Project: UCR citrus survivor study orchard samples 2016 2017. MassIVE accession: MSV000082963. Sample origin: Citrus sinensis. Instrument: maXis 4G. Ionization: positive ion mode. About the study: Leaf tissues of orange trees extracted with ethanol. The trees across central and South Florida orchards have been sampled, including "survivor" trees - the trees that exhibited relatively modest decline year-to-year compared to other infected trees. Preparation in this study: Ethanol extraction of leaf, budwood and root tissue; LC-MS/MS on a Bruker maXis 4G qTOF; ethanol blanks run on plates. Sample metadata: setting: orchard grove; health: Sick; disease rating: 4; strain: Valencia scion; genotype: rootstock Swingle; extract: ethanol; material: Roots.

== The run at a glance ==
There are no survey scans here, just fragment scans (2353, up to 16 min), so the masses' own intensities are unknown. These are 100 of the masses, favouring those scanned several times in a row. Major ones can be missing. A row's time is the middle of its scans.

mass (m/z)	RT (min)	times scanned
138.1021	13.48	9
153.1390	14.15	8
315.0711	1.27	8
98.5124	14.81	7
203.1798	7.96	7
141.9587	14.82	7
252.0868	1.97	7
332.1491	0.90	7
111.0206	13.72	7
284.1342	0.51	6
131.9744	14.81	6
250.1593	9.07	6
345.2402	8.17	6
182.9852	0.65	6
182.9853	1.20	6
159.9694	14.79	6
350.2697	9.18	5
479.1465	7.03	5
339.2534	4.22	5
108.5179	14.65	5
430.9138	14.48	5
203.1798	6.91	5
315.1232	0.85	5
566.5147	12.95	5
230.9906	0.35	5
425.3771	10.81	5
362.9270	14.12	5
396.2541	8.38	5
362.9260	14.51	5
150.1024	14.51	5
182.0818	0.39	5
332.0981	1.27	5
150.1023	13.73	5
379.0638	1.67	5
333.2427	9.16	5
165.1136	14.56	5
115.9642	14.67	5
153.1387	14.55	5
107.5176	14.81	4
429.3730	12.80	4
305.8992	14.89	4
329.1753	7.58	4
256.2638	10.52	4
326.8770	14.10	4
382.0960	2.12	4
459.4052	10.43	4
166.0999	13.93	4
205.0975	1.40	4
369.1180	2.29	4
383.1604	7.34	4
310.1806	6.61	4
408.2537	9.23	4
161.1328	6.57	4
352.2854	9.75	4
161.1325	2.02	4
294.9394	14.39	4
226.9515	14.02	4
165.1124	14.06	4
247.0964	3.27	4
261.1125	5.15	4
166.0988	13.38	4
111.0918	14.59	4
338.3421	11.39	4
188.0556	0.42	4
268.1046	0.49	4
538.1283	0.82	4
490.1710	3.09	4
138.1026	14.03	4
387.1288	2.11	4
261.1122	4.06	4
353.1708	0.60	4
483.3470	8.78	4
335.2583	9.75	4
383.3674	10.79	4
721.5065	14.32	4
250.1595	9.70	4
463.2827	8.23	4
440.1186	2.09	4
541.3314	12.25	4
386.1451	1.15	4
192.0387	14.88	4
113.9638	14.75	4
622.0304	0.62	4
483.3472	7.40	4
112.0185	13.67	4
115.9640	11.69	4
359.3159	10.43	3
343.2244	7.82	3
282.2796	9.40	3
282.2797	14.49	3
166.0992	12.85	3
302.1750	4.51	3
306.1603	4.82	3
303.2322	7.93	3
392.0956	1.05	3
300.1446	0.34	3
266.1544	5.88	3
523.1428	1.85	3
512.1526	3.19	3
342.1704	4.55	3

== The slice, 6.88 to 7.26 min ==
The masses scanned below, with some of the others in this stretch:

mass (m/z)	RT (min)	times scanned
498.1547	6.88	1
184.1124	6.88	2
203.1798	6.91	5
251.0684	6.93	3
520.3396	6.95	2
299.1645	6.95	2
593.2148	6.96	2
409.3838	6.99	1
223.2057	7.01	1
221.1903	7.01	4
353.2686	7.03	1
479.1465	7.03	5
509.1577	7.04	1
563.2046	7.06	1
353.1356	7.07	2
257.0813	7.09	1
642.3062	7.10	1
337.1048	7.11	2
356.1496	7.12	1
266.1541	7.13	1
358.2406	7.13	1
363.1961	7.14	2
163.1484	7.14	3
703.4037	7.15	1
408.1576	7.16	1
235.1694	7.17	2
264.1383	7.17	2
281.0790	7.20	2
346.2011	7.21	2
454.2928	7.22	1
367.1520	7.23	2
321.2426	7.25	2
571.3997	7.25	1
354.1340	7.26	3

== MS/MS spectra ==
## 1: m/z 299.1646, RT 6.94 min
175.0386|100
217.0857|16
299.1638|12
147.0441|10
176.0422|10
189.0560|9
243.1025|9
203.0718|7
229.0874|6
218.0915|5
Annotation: C19H23O3+; most likely C19H22O3 as [M+H]+. No structure assigned. Estimated probability 0.92. Likely class: Prenol lipids.
Ranked candidates for C19H22O3 [M+H]+: 0.27 ostruthin, CC(C)=CCCC(C)=CCc1cc2ccc(=O)oc2cc1O; 0.20 8-geranylumbelliferone, CC(C)=CCCC(C)=CCc1c(O)ccc2ccc(=O)oc12; 0.53 none of these
Fragment ions: 147.0441: C9H7O2+; 175.0386: C10H7O3+; 217.0857: C13H13O3+; 243.1025: C15H15O3+; 299.1638: C19H23O3+ (precursor)

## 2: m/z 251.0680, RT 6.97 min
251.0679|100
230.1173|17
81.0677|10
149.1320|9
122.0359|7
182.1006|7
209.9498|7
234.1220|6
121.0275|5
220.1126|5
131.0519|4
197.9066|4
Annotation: Ion formula probably C14H12NaO3+.

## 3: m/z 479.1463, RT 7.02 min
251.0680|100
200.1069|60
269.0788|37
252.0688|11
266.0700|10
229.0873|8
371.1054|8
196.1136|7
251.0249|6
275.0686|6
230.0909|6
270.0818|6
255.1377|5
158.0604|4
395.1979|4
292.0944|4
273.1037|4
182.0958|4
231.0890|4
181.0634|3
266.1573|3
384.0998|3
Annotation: Ion formula C28H24NaO6+; adduct and structure open. This scan alone may not settle the call. Estimated probability 0.95.
Fragment ions: 251.0680: C14H12NaO3+; 255.1377: C17H19O2+; 269.0788: C14H14NaO4+; 275.0686: C16H12NaO3+; 371.1054: C25H16NaO2+

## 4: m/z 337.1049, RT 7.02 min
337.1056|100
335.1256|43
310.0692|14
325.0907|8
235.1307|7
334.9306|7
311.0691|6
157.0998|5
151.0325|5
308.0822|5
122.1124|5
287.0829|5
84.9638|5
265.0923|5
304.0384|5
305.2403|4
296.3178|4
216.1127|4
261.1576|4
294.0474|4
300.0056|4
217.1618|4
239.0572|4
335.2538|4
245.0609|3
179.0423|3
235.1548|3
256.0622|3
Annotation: Ion formula probably C18H18NaO5+. Another ion of the same compound would help confirm this.

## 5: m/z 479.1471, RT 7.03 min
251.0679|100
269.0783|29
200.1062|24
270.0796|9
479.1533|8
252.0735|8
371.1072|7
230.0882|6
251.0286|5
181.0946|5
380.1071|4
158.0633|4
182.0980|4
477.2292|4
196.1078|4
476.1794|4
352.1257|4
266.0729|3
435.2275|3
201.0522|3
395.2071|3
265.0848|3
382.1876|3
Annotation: Ion formula C28H24NaO6+; adduct and structure open. This scan alone may not settle the call. Estimated probability 0.97.
Fragment ions: 251.0679: C14H12NaO3+; 269.0783: C14H14NaO4+; 371.1072: C27H15O2+

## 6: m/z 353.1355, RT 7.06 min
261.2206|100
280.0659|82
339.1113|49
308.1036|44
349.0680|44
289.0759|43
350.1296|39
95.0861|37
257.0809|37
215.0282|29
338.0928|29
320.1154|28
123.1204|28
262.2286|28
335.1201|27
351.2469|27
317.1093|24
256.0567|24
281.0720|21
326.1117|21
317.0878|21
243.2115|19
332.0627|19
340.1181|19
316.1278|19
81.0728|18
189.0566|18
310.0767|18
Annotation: Ion formula probably C16H21N2O7+. The call may need more than this one scan. Much of the strong signal is not assigned to this ion.

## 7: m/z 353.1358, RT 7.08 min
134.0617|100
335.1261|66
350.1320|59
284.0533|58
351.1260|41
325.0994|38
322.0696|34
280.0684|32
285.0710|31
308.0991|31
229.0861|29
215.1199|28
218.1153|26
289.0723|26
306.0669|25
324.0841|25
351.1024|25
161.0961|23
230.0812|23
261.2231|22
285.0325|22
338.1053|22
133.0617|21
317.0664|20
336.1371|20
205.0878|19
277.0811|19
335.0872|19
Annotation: Ion formula probably C16H21N2O7+. The call may need more than this one scan. Much of the strong signal is not assigned to this ion.

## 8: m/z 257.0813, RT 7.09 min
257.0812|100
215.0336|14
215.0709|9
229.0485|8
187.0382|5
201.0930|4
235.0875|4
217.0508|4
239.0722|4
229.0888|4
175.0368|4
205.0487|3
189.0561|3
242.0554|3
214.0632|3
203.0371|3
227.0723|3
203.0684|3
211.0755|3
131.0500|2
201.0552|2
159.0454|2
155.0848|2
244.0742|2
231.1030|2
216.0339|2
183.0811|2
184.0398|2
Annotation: Ion formula C15H13O4+; adduct and structure open. This scan alone may not settle the call.

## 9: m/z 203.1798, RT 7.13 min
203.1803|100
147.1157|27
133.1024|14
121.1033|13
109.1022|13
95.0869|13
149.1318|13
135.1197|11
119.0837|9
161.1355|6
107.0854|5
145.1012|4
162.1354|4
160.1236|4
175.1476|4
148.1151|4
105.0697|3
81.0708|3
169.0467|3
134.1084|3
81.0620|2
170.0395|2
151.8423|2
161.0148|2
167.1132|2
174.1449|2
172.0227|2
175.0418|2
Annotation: Ion formula C15H23+; adduct and structure open.

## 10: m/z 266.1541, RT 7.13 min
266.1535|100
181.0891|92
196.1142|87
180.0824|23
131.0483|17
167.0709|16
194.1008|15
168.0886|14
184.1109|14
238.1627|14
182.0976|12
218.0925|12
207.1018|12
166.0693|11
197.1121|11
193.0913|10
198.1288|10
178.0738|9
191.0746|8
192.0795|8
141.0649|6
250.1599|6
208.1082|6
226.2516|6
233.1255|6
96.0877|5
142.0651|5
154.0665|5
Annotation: Ion formula probably C18H20NO+.

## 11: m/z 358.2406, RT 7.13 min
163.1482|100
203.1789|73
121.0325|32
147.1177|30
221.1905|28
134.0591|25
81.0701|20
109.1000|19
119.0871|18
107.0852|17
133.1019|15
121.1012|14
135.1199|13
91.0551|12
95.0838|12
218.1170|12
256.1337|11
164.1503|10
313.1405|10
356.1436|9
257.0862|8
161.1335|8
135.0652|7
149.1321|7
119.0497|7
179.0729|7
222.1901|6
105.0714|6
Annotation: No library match. Formula: undetermined. Low-mass fragments fit 163.1482 C12H19+, 121.1012 C9H13+, 107.0852 C8H11+, 81.0701 C6H9+.

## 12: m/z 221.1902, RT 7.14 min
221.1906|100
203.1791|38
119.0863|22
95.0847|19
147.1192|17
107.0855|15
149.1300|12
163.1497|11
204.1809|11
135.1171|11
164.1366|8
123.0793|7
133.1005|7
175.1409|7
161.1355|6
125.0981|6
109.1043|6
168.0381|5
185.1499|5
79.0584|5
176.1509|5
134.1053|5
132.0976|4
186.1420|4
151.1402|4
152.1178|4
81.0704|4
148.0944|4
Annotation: Ion formula C15H25O+; adduct and structure open.

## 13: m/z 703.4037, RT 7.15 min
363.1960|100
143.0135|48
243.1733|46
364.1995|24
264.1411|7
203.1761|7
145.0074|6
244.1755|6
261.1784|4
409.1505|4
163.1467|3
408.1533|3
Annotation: Ion formula probably C38H64NaO6S2+. Estimated probability 0.65.
Fragment ions: 409.1505: C21H29O4S2+

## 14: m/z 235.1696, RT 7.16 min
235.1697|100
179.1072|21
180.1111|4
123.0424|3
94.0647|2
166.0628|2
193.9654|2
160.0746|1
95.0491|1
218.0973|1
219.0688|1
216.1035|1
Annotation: [M+H]+ of C15H22O2; best candidate, uncertain: 3,5-Ditert-butyl-4-hydroxybenzaldehyde, CC(C)(C)c1cc(C=O)cc(C(C)(C)C)c1O. This scan alone may not settle the call. Estimated probability 0.68.
Ranked candidates for C15H22O2 [M+H]+: 0.68 3,5-Ditert-butyl-4-hydroxybenzaldehyde, CC(C)(C)c1cc(C=O)cc(C(C)(C)C)c1O; 0.17 3,5-Di-tert-butylsalicylaldehyde, CC(C)(C)c1cc(C=O)c(O)c(C(C)(C)C)c1; 0.15 none of these
Fragment ions: 95.0491: C6H7O+; 179.1072: C11H15O2+; 235.1697: C15H23O2+ (precursor)

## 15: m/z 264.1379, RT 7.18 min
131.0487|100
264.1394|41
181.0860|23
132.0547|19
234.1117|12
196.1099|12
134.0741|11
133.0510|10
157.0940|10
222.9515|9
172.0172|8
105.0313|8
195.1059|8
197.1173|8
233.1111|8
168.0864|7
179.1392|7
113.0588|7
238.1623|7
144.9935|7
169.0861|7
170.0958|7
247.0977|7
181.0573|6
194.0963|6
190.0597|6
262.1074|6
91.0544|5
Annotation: Ion formula probably C18H18NO+. This scan alone may not settle the call. Estimated probability 0.85.
Fragment ions: 91.0544: C7H7+; 131.0487: C9H7O+; 170.0958: C12H12N+; 194.0963: C14H12N+; 264.1394: C18H18NO+ (precursor)

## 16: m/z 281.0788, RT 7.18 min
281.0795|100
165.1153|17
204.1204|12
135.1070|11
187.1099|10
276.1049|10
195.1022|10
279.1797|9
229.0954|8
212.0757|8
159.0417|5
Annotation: Ion formula C15H14NaO4+; adduct and structure open. Another ion of the same compound would help confirm this.

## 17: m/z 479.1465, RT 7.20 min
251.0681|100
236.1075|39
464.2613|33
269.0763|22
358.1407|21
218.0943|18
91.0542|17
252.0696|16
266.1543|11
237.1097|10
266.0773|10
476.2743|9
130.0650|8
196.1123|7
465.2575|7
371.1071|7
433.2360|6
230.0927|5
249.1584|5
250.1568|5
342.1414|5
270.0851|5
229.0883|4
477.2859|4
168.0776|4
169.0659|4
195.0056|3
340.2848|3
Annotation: Ion formula C28H24NaO6+; adduct and structure open. This scan alone may not settle the call.

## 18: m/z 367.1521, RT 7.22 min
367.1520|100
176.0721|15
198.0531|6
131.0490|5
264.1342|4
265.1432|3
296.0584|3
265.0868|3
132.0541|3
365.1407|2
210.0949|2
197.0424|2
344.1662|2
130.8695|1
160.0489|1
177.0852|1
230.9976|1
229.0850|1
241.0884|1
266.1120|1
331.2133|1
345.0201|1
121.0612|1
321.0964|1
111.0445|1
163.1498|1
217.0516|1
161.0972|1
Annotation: Ion formula probably C20H24NaO5+.

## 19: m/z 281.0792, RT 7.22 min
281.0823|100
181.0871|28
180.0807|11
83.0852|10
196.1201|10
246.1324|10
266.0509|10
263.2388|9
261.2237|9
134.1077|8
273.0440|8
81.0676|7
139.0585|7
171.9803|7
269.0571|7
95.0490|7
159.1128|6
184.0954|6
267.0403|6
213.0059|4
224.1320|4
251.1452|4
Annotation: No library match. Formula: undetermined. Low-mass fragments fit 159.1128 C7H15N2O2+, 95.0490 C6H7O+, 83.0852 C6H11+.

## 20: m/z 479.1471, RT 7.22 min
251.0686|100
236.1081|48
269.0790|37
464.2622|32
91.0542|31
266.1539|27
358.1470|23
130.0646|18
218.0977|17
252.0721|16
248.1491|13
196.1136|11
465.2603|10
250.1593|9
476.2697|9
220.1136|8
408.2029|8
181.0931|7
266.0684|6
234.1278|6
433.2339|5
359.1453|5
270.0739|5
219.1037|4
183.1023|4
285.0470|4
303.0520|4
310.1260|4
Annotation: Ion formula C28H24NaO6+; adduct and structure open. This scan alone may not settle the call. Much of the strong signal is not assigned to this ion.

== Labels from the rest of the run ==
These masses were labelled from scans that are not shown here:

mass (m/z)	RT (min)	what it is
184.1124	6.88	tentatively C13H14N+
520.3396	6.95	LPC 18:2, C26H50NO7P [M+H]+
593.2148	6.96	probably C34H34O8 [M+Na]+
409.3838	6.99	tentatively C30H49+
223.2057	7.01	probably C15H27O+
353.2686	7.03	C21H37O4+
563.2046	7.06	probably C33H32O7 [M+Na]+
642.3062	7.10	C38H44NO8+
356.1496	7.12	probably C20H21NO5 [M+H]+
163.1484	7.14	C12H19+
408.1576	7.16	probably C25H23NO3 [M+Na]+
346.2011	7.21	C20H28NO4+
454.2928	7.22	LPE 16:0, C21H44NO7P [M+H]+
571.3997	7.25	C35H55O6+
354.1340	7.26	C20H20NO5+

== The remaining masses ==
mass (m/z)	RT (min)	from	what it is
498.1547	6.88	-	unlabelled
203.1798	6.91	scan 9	probably C15H23+
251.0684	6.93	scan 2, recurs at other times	tentatively C14H12NaO3+ (perhaps background, or a peak's tail)
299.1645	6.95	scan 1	probably C19H22O3 [M+H]+
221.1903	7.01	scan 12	probably C15H25O+
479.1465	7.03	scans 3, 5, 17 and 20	probably C28H24NaO6+
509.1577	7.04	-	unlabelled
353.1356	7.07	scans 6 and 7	tentatively C16H21N2O7+ (the spectrum may be mixed)
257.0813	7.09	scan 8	probably C15H13O4+
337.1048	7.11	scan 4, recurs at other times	tentatively C18H18NaO5+ (perhaps background, or a peak's tail)
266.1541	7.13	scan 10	tentatively C18H20NO+
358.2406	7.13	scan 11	unlabelled
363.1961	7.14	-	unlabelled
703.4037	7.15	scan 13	tentatively C38H64NaO6S2+
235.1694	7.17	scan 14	tentatively 3,5-Ditert-butyl-4-hydroxybenzaldehyde, C15H22O2 [M+H]+, usually a lab contaminant
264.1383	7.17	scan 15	tentatively C18H18NO+
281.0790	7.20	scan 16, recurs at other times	probably C15H14NaO4+ (perhaps background, or a peak's tail)
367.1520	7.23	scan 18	tentatively C20H24NaO5+
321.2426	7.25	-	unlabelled